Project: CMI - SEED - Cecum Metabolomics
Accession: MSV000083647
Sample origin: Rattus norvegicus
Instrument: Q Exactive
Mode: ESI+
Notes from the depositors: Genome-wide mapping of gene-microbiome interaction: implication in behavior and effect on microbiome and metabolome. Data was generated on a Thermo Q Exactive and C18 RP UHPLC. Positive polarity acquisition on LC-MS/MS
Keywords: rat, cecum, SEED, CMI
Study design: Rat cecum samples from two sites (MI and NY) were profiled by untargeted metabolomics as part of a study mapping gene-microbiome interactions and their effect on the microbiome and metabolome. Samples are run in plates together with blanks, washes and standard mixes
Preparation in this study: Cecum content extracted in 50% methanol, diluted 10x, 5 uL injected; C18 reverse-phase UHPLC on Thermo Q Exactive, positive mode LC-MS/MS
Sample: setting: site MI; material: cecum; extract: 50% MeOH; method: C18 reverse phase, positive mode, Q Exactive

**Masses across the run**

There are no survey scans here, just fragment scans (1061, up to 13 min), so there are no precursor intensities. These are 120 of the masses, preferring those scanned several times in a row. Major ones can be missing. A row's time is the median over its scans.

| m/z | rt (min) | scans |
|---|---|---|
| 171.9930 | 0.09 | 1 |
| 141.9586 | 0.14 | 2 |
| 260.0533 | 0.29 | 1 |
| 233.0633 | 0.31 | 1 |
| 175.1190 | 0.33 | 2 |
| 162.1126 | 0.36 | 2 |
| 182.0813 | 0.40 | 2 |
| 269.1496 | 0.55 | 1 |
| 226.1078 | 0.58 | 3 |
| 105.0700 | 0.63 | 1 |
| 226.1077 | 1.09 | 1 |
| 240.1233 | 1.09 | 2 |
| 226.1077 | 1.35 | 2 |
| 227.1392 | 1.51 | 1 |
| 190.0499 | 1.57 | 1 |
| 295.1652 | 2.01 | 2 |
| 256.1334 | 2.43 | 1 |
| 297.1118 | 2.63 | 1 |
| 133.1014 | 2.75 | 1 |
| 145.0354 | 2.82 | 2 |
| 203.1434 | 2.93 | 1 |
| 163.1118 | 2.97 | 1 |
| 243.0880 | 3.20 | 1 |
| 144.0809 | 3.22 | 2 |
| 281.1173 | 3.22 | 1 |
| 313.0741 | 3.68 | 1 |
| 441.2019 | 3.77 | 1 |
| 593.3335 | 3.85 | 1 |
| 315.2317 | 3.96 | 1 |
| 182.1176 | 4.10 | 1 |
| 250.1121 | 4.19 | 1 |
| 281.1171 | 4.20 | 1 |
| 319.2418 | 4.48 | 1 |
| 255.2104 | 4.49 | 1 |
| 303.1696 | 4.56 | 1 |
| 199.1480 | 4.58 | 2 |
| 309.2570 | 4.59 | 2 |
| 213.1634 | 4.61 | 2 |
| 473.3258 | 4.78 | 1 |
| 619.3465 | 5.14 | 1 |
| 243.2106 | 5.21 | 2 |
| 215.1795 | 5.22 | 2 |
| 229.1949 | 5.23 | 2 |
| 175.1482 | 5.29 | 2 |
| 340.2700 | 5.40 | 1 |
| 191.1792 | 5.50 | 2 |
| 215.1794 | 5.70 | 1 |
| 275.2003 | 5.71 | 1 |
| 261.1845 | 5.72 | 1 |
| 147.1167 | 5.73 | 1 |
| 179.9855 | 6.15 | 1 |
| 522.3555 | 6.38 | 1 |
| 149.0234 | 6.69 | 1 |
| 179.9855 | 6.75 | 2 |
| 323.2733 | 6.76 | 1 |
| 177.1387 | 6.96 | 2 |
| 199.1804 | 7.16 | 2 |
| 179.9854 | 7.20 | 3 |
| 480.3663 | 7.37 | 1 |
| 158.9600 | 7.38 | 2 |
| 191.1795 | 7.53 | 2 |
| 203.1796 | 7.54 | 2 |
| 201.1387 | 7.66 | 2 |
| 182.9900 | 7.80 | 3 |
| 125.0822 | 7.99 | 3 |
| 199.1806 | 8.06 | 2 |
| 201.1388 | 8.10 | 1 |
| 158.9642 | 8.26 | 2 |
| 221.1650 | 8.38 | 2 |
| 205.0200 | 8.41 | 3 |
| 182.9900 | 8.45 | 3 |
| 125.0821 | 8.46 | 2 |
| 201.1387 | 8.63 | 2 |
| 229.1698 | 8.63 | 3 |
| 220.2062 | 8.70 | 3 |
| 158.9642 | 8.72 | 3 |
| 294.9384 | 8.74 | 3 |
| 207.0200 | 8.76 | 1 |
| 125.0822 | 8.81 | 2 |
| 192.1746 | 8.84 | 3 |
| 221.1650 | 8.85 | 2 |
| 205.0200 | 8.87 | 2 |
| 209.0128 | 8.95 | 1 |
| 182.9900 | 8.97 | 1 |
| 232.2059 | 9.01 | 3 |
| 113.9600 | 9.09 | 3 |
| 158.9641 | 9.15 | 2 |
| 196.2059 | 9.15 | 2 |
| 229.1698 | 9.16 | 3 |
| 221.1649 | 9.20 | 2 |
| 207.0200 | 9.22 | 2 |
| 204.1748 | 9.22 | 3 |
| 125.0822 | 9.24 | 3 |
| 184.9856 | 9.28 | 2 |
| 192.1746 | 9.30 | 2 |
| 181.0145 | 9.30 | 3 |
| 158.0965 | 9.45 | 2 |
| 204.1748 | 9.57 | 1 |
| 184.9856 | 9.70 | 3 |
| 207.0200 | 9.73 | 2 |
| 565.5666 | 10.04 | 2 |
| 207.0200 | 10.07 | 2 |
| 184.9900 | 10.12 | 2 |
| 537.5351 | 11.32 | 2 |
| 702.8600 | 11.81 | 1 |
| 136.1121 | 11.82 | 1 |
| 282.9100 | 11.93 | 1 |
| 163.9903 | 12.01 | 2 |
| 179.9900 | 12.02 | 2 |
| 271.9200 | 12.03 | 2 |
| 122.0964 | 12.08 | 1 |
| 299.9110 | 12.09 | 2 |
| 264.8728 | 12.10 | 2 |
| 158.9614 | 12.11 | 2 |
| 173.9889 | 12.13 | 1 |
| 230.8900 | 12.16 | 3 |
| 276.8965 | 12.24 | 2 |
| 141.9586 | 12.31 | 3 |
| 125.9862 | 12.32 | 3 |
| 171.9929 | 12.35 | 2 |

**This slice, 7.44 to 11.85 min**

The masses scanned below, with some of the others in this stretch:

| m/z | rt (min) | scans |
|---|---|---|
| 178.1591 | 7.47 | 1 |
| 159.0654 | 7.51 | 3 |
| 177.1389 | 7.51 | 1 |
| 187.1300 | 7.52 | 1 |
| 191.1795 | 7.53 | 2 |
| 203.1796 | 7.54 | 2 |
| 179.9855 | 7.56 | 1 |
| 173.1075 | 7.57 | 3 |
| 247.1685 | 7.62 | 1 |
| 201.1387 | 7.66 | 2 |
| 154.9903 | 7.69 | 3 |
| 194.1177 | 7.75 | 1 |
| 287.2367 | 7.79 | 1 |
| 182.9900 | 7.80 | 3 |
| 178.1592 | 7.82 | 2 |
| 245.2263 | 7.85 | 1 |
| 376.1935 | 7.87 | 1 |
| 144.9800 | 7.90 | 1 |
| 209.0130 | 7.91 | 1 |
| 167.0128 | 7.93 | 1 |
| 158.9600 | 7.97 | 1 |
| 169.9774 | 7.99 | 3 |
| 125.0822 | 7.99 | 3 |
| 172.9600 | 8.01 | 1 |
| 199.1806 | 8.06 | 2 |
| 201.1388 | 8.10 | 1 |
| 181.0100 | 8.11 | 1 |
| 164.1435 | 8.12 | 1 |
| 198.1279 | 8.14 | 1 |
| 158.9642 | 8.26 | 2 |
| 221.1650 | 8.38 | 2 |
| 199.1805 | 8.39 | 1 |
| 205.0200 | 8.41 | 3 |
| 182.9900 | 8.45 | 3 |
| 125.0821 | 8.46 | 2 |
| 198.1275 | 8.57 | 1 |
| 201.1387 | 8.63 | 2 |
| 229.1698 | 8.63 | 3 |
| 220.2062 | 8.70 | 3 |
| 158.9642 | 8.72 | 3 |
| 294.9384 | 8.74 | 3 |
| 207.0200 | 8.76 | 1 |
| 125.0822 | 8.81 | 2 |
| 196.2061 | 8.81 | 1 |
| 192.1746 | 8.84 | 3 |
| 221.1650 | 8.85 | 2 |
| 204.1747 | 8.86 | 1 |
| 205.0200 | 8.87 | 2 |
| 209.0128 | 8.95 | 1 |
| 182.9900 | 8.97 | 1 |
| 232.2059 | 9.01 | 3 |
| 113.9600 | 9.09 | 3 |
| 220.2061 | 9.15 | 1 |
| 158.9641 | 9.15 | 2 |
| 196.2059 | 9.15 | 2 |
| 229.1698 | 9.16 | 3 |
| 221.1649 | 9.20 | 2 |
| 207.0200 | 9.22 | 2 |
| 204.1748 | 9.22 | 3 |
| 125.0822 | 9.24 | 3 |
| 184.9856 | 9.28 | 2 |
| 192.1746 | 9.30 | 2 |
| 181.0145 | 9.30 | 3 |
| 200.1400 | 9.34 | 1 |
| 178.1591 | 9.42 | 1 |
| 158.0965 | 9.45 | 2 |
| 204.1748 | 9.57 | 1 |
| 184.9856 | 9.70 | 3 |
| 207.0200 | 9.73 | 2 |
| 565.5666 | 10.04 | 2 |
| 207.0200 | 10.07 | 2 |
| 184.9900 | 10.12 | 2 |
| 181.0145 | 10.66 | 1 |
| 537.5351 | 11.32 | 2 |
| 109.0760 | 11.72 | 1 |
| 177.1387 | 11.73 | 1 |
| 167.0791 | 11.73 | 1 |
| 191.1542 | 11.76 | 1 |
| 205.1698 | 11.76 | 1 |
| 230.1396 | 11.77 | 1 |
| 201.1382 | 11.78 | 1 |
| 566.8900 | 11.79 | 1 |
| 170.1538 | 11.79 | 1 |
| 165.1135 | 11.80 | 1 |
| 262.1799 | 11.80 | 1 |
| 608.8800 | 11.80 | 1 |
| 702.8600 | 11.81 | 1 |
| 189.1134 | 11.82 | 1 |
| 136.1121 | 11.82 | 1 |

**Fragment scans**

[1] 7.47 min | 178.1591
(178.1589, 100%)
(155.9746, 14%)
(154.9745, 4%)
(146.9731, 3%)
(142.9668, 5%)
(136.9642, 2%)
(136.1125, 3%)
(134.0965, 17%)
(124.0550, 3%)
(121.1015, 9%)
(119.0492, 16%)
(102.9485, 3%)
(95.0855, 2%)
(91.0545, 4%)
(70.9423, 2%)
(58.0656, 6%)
Tentative composition C12H20N+.

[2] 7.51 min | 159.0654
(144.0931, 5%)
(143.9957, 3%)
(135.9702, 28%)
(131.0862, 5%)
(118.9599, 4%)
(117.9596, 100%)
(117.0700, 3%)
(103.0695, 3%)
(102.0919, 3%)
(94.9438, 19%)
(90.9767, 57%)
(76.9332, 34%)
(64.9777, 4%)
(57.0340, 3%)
Reads as inorganic or metal-containing ion.

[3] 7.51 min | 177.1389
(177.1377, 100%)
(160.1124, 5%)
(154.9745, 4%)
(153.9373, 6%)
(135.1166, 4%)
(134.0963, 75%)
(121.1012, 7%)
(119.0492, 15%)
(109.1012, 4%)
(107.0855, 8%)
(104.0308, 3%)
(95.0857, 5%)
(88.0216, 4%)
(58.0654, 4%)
C11H17N2+; most likely C11H16N2 as [M+H]+. No structure assigned.
Fragment ions: m/z 58.0654 C3H8N+ (C8H9N lost); m/z 95.0857 C7H11+ (C4H6N2 lost); m/z 107.0855 C8H11+ (C3H6N2 lost); m/z 109.1012 C8H13+ (C3H4N2 lost); m/z 121.1012 C9H13+ (C2H4N2 lost); m/z 134.0963 C9H12N+ (C2H5N lost); m/z 135.1166 C10H15+ (CH2N2 lost); m/z 160.1124 C11H14N+ (NH3 lost); m/z 177.1377 C11H17N2+ precursor
Possible structures for C11H16N2 [M+H]+ (probability): 1-(3-Methylphenyl)piperazine, Cc1cccc(N2CCNCC2)c1 0.20; 1-(4-methylphenyl)piperazine, Cc1ccc(N2CCNCC2)cc1 0.05; Ortho-Methylphenylpiperazine, Cc1ccccc1N1CCNCC1 0.03; 1-methyl-3-phenylpiperazine, CN1CCNC(c2ccccc2)C1 0.03; something else 0.69

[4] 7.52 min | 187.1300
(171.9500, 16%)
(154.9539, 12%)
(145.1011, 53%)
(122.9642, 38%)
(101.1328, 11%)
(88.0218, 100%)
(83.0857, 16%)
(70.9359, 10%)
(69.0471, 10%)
Low-mass fragments fit 101.1328 C7H17+. No confident formula. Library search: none.

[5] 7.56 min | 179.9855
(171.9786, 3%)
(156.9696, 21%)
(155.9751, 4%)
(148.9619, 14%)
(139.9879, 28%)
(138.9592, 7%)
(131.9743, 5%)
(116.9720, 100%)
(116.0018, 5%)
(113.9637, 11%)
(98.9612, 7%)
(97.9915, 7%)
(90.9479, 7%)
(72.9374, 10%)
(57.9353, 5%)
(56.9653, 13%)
Reads as iron adduct ion (FeC5H6N3O+).

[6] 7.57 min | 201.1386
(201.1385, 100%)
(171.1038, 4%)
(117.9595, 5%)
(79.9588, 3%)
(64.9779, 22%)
Tentative composition C13H17N2+.

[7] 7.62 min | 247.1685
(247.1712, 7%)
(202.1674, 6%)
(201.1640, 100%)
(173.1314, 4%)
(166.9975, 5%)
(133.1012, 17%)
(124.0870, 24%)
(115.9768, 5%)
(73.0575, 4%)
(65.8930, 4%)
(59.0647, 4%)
Tentative composition C16H23O2+. A better scan would help confirm this.
Fragment ions: m/z 133.1012 C10H13+ (C6H10O2 lost); m/z 201.1640 C15H21+ (CH2O2 lost); m/z 247.1712 C16H23O2+ precursor

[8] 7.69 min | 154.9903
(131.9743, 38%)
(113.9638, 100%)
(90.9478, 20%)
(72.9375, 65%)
Reads as inorganic or metal-containing ion.

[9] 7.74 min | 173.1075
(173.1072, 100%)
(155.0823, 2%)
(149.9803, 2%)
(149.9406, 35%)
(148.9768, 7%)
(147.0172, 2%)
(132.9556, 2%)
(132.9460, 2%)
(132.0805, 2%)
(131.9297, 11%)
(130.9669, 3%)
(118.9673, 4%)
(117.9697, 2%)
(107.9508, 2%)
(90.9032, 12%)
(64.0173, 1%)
Reads as inorganic or metal-containing ion.

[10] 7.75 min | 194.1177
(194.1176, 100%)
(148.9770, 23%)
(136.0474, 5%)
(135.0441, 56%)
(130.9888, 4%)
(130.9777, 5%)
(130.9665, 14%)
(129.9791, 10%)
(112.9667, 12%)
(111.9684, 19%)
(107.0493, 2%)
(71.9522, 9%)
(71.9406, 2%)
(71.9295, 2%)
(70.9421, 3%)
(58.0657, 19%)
C11H16NO2+; most likely C11H16NO2 as [M]+. No structure assigned.

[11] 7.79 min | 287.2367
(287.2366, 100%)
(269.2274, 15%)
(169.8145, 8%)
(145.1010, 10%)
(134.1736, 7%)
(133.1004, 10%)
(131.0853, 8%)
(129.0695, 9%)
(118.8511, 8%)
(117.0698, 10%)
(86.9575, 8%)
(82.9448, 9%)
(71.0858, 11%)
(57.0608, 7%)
C20H31O+; most likely C20H30O as [M+H]+. No structure assigned. Likely class: Prenol lipids.
Fragment ions: m/z 71.0858 C5H11+; m/z 117.0698 C9H9+ (C11H22O lost); m/z 129.0695 C10H9+ (C10H22O lost); m/z 131.0853 C10H11+ (C10H20O lost); m/z 133.1004 C10H13+ (C10H18O lost); m/z 145.1010 C11H13+ (C9H18O lost); m/z 269.2274 C20H29+ (H2O lost); m/z 287.2366 C20H31O+ precursor
Possible structures for C20H30O [M+H]+ (probability): Dehydroabietinol, CC(C)c1ccc2c(c1)CCC1C(C)(CO)CCCC21C 0.22; CC(C)c1ccc2c(c1)CC(O)C1C(C)(C)CCCC21C 0.13; CC(C)c1ccc2c(c1)CCC1C2(C)CCC(O)C1(C)C 0.08; CC(C)c1ccc2c(c1)CCC1C(C)(C)CCC(O)C21C 0.05; CCc1c(CO)ccc2c1CCC1C(C)(C)CCCC21C 0.04; something else 0.48

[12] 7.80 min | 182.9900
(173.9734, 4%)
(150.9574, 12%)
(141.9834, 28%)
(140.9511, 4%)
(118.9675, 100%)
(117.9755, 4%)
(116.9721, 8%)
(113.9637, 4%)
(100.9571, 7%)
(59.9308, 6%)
Reads as inorganic or metal-containing ion.

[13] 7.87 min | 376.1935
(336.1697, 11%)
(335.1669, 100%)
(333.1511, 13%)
Ranked ion formulas (unconfirmed): C21H30NO3S+ 0.56. Top candidate: [M+H]+ of C21H29NO3S. Assuming C21H30NO3S+: fragment formulas: 335.1669 C19H27O3S+, 333.1511 C19H25O3S+. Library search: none.

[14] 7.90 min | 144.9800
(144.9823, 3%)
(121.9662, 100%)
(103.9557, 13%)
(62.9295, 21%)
Reads as inorganic or metal-containing ion. A better scan would help confirm this.

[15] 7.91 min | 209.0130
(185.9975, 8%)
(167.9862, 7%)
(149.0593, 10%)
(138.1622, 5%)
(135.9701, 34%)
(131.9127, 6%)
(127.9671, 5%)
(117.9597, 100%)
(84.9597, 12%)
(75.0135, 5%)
Reads as inorganic or metal-containing ion.

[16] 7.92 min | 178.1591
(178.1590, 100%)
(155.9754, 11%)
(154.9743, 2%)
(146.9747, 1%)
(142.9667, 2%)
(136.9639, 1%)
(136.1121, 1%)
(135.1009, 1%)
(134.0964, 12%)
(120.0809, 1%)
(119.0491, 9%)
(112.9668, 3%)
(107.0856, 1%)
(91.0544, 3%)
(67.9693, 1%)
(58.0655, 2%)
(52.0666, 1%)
Tentative composition C12H20N+.

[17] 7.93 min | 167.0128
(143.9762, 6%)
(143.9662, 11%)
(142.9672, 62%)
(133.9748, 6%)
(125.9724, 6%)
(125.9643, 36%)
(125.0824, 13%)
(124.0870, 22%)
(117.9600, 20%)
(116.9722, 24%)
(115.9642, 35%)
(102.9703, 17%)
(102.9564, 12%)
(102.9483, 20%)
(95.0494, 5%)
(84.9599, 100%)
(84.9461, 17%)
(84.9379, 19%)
Reads as inorganic or metal-containing ion. A better scan would help confirm this.

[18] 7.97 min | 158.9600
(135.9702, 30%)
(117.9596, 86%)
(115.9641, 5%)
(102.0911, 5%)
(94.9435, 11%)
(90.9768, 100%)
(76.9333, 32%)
Reads as inorganic or metal-containing ion.

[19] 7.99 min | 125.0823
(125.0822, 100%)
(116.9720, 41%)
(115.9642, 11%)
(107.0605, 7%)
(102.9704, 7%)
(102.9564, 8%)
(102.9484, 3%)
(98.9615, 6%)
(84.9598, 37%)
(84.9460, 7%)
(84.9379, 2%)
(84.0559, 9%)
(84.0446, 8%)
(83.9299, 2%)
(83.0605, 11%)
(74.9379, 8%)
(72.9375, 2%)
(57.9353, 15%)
Low-mass fragments fit 84.0559 C3H6N3+, 84.0446 C4H6NO+, 83.0605 C4H7N2+. Possible markers: 84.0446 (glutamate or glutamine fragment). No confident formula. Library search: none.

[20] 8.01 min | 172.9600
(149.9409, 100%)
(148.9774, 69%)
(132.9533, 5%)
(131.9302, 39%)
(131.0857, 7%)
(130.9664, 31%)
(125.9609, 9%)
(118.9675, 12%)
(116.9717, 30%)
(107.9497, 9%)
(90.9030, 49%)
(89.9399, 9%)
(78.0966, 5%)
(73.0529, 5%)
Reads as inorganic or metal-containing ion.

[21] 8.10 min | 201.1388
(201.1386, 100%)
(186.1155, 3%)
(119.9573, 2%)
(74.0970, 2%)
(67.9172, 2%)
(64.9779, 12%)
Composition C13H17N2+; not identified further. A better scan would help confirm this.

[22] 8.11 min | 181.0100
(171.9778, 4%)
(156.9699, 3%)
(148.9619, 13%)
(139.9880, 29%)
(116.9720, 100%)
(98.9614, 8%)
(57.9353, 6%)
Reads as inorganic or metal-containing ion.

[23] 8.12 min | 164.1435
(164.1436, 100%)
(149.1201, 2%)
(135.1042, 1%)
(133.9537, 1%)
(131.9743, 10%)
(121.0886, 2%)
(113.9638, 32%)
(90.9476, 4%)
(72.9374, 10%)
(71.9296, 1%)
Reads as inorganic or metal-containing ion.

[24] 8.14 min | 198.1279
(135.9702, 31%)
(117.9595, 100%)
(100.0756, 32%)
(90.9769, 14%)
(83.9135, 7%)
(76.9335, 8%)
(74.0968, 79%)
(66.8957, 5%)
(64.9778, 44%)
Composition C14H16N+; not identified further. A better scan would help confirm this. Some main peaks are unassigned, so the spectrum may be mixed.

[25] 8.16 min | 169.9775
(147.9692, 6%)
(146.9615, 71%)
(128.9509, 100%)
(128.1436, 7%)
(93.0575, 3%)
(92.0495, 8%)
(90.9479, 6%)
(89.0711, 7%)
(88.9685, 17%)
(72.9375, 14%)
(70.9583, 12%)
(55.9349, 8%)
Reads as inorganic or metal-containing ion.

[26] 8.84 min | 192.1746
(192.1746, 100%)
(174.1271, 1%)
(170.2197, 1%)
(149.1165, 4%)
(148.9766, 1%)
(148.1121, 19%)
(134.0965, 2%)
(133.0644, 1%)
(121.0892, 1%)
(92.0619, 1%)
Composition C13H22N+; not identified further.
Fragment ions: m/z 134.0965 C9H12N+ (C4H10 lost); m/z 148.1121 C10H14N+ (C3H8 lost); m/z 192.1746 C13H22N+ precursor

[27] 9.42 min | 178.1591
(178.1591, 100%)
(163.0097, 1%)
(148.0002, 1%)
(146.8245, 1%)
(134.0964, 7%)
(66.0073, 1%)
C12H20N+; most likely C12H19N as [M+H]+. No structure assigned.
Fragment ions: m/z 134.0964 C9H12N+ (C3H8 lost); m/z 178.1591 C12H20N+ precursor

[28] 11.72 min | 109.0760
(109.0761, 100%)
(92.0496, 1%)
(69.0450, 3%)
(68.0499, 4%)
Composition C6H9N2+; not identified further.
Fragment ions: m/z 68.0499 C4H6N+ (C2H3N lost); m/z 69.0450 C3H5N2+ (C3H4 lost); m/z 92.0496 C6H6N+ (NH3 lost); m/z 109.0761 C6H9N2+ precursor

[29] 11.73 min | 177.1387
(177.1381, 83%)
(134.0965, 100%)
C11H17N2+; most likely C11H16N2 as [M+H]+. No structure assigned.
Fragment ions: m/z 134.0965 C9H12N+ (C2H5N lost); m/z 177.1381 C11H17N2+ precursor
Possible structures for C11H16N2 [M+H]+ (probability): 1-(3-Methylphenyl)piperazine, Cc1cccc(N2CCNCC2)c1 0.42; Ortho-Methylphenylpiperazine, Cc1ccccc1N1CCNCC1 0.06; 1-(4-methylphenyl)piperazine, Cc1ccc(N2CCNCC2)cc1 0.05; something else 0.47

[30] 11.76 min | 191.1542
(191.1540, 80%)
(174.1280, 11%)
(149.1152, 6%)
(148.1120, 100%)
C12H19N2+; most likely C12H18N2 as [M+H]+. No structure assigned.
Fragment ions: m/z 148.1120 C10H14N+ (C2H5N lost); m/z 174.1280 C12H16N+ (NH3 lost); m/z 191.1540 C12H19N2+ precursor

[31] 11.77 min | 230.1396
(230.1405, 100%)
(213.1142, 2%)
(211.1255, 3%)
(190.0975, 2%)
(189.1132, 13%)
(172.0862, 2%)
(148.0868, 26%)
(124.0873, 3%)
Composition C12H16N5+; not identified further. Likely class: Diazines.
Fragment ions: m/z 124.0873 C6H10N3+ (C6H6N2 lost); m/z 148.0868 C8H10N3+ (C4H6N2 lost); m/z 172.0862 C10H10N3+ (C2H6N2 lost); m/z 189.1132 C10H13N4+ (C2H3N lost); m/z 213.1142 C12H13N4+ (NH3 lost); m/z 230.1405 C12H16N5+ precursor

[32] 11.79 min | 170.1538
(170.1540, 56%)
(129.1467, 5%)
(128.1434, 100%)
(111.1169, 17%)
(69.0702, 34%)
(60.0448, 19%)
Composition C10H20NO+; not identified further.
Fragment ions: m/z 60.0448 C2H6NO+ (C8H14 lost); m/z 69.0702 C5H9+ (C5H11NO lost); m/z 111.1169 C8H15+ (C2H5NO lost); m/z 128.1434 C8H18N+ (C2H2O lost); m/z 170.1540 C10H20NO+ precursor

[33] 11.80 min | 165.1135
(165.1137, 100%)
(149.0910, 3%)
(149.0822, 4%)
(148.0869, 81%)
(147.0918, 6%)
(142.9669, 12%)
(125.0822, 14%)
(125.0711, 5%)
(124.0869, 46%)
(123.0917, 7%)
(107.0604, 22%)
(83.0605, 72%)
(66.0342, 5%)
Composition C8H13N4+; not identified further.
Fragment ions: m/z 66.0342 C4H4N+ (C4H9N3 lost); m/z 83.0605 C4H7N2+ (C4H6N2 lost); m/z 107.0604 C6H7N2+ (C2H6N2 lost); m/z 123.0917 C7H11N2+ (CH2N2 lost); m/z 124.0869 C6H10N3+ (C2H3N lost); m/z 125.0822 C5H9N4+ (C3H4 lost); m/z 148.0869 C8H10N3+ (NH3 lost); m/z 149.0822 C7H9N4+ (CH4 lost); m/z 165.1137 C8H13N4+ precursor

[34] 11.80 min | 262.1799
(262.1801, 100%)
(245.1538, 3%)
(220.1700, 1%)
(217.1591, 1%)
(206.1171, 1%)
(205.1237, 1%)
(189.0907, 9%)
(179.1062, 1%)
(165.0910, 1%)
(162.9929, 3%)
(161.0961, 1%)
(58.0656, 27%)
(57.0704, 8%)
Composition C16H24NO2+; not identified further.
Fragment ions: m/z 57.0704 C4H9+; m/z 58.0656 C3H8N+; m/z 161.0961 C11H13O+ (C5H11NO lost); m/z 165.0910 C10H13O2+ (C6H11N lost); m/z 179.1062 C11H15O2+ (C5H9N lost); m/z 189.0907 C12H13O2+ (C4H11N lost); m/z 245.1538 C16H21O2+ (NH3 lost); m/z 262.1801 C16H24NO2+ precursor

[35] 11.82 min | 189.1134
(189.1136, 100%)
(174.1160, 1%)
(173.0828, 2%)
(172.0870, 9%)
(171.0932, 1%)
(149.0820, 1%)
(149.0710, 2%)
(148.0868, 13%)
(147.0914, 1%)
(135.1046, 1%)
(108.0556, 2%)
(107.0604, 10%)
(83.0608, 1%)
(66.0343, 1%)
Composition C10H13N4+; not identified further. Possibly formed in the source.
Fragment ions: m/z 66.0343 C4H4N+ (C6H9N3 lost); m/z 107.0604 C6H7N2+ (C4H6N2 lost); m/z 108.0556 C5H6N3+ (C5H7N lost); m/z 147.0914 C9H11N2+ (CH2N2 lost); m/z 148.0868 C8H10N3+ (C2H3N lost); m/z 149.0820 C7H9N4+ (C3H4 lost); m/z 172.0870 C10H10N3+ (NH3 lost); m/z 173.0828 C9H9N4+ (CH4 lost); m/z 189.1136 C10H13N4+ precursor

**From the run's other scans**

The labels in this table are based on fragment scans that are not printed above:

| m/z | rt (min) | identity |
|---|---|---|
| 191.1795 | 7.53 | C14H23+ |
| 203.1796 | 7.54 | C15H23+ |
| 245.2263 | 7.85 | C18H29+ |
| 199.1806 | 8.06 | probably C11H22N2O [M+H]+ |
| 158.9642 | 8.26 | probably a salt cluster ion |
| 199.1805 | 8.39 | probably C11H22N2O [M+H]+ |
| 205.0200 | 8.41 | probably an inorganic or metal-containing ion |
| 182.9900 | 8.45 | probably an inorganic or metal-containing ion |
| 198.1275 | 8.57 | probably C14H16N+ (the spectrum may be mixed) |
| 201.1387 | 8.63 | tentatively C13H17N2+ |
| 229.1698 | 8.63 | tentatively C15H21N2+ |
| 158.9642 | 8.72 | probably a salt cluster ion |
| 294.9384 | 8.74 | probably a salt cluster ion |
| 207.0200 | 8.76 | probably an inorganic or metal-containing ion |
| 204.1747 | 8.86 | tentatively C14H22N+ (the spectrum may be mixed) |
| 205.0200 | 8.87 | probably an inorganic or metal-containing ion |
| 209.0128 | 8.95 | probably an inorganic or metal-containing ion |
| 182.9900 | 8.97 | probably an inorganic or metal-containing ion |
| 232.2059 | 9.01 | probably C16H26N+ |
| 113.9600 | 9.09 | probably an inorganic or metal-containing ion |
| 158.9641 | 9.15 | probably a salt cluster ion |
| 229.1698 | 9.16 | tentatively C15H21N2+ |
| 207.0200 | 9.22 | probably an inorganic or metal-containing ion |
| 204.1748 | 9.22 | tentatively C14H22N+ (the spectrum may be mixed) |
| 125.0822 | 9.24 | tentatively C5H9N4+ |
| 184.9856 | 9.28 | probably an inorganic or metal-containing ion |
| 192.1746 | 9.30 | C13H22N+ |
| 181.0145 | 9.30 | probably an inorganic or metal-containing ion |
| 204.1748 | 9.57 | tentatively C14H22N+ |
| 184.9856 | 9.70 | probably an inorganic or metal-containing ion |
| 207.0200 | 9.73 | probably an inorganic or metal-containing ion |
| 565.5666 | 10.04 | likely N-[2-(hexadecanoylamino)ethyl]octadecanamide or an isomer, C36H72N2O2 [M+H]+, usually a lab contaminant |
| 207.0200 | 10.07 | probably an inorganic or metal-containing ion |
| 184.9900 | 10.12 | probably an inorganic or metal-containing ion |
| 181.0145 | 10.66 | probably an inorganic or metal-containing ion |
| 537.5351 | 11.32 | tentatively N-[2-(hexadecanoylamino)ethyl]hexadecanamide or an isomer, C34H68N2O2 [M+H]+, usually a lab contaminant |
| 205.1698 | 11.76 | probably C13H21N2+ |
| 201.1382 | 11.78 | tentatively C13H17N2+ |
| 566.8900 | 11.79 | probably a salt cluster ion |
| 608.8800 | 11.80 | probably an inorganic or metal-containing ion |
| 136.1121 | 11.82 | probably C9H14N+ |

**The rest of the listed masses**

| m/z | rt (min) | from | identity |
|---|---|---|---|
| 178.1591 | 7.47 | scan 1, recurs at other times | tentatively C12H20N+ (perhaps background, or a peak's tail) |
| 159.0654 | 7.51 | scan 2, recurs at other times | probably an inorganic or metal-containing ion (perhaps background, or a peak's tail) |
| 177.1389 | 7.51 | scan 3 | probably C11H16N2 [M+H]+ |
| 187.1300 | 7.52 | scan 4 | unassigned |
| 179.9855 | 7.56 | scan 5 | probably an iron adduct ion |
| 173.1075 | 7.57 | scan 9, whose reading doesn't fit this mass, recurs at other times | unassigned (perhaps background, or a peak's tail) |
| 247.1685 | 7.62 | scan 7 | tentatively C16H23O2+ |
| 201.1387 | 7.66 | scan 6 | tentatively C13H17N2+ |
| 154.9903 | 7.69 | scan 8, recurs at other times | probably an inorganic or metal-containing ion (perhaps background, or a peak's tail) |
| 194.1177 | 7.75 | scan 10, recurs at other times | probably C11H16NO2 [M]+ (perhaps background, or a peak's tail) |
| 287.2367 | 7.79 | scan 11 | probably C20H30O [M+H]+ |
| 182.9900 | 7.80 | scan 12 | probably an inorganic or metal-containing ion |
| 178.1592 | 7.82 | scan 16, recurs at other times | tentatively C12H20N+ (perhaps background, or a peak's tail) |
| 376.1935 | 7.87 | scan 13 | unassigned |
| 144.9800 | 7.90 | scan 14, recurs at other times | probably an inorganic or metal-containing ion (perhaps background, or a peak's tail) |
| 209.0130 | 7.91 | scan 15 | probably an inorganic or metal-containing ion |
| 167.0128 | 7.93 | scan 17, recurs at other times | probably an inorganic or metal-containing ion (perhaps background, or a peak's tail) |
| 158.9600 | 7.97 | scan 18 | probably an inorganic or metal-containing ion |
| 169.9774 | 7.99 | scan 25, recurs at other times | probably an inorganic or metal-containing ion (perhaps background, or a peak's tail) |
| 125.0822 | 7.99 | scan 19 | unassigned |
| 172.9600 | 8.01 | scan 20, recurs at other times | probably an inorganic or metal-containing ion (perhaps background, or a peak's tail) |
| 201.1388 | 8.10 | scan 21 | probably C13H17N2+ |
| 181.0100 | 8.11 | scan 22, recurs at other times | probably an inorganic or metal-containing ion (perhaps background, or a peak's tail) |
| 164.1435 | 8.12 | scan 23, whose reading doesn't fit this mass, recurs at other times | unassigned (perhaps background, or a peak's tail) |
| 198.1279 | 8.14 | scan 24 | probably C14H16N+ (the spectrum may be mixed) |
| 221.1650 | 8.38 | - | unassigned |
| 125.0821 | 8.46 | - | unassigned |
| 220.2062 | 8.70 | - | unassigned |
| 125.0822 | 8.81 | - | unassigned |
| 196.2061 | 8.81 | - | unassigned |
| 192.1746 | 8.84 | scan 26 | C13H22N+ |
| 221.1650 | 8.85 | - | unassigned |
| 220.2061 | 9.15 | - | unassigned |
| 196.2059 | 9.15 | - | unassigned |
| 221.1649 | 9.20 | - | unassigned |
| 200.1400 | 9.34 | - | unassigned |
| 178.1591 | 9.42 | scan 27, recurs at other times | probably C12H19N [M+H]+ (perhaps background, or a peak's tail) |
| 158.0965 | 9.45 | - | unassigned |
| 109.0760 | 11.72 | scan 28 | C6H9N2+ |
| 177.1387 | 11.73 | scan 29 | probably C11H16N2 [M+H]+ |
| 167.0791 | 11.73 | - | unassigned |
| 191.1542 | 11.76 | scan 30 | probably C12H18N2 [M+H]+ |
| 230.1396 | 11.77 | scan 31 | C12H16N5+ |
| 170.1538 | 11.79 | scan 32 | C10H20NO+ |
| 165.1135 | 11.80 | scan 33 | C8H13N4+ |
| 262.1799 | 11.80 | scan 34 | C16H24NO2+ |
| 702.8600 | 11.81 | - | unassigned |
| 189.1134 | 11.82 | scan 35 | C10H13N4+ |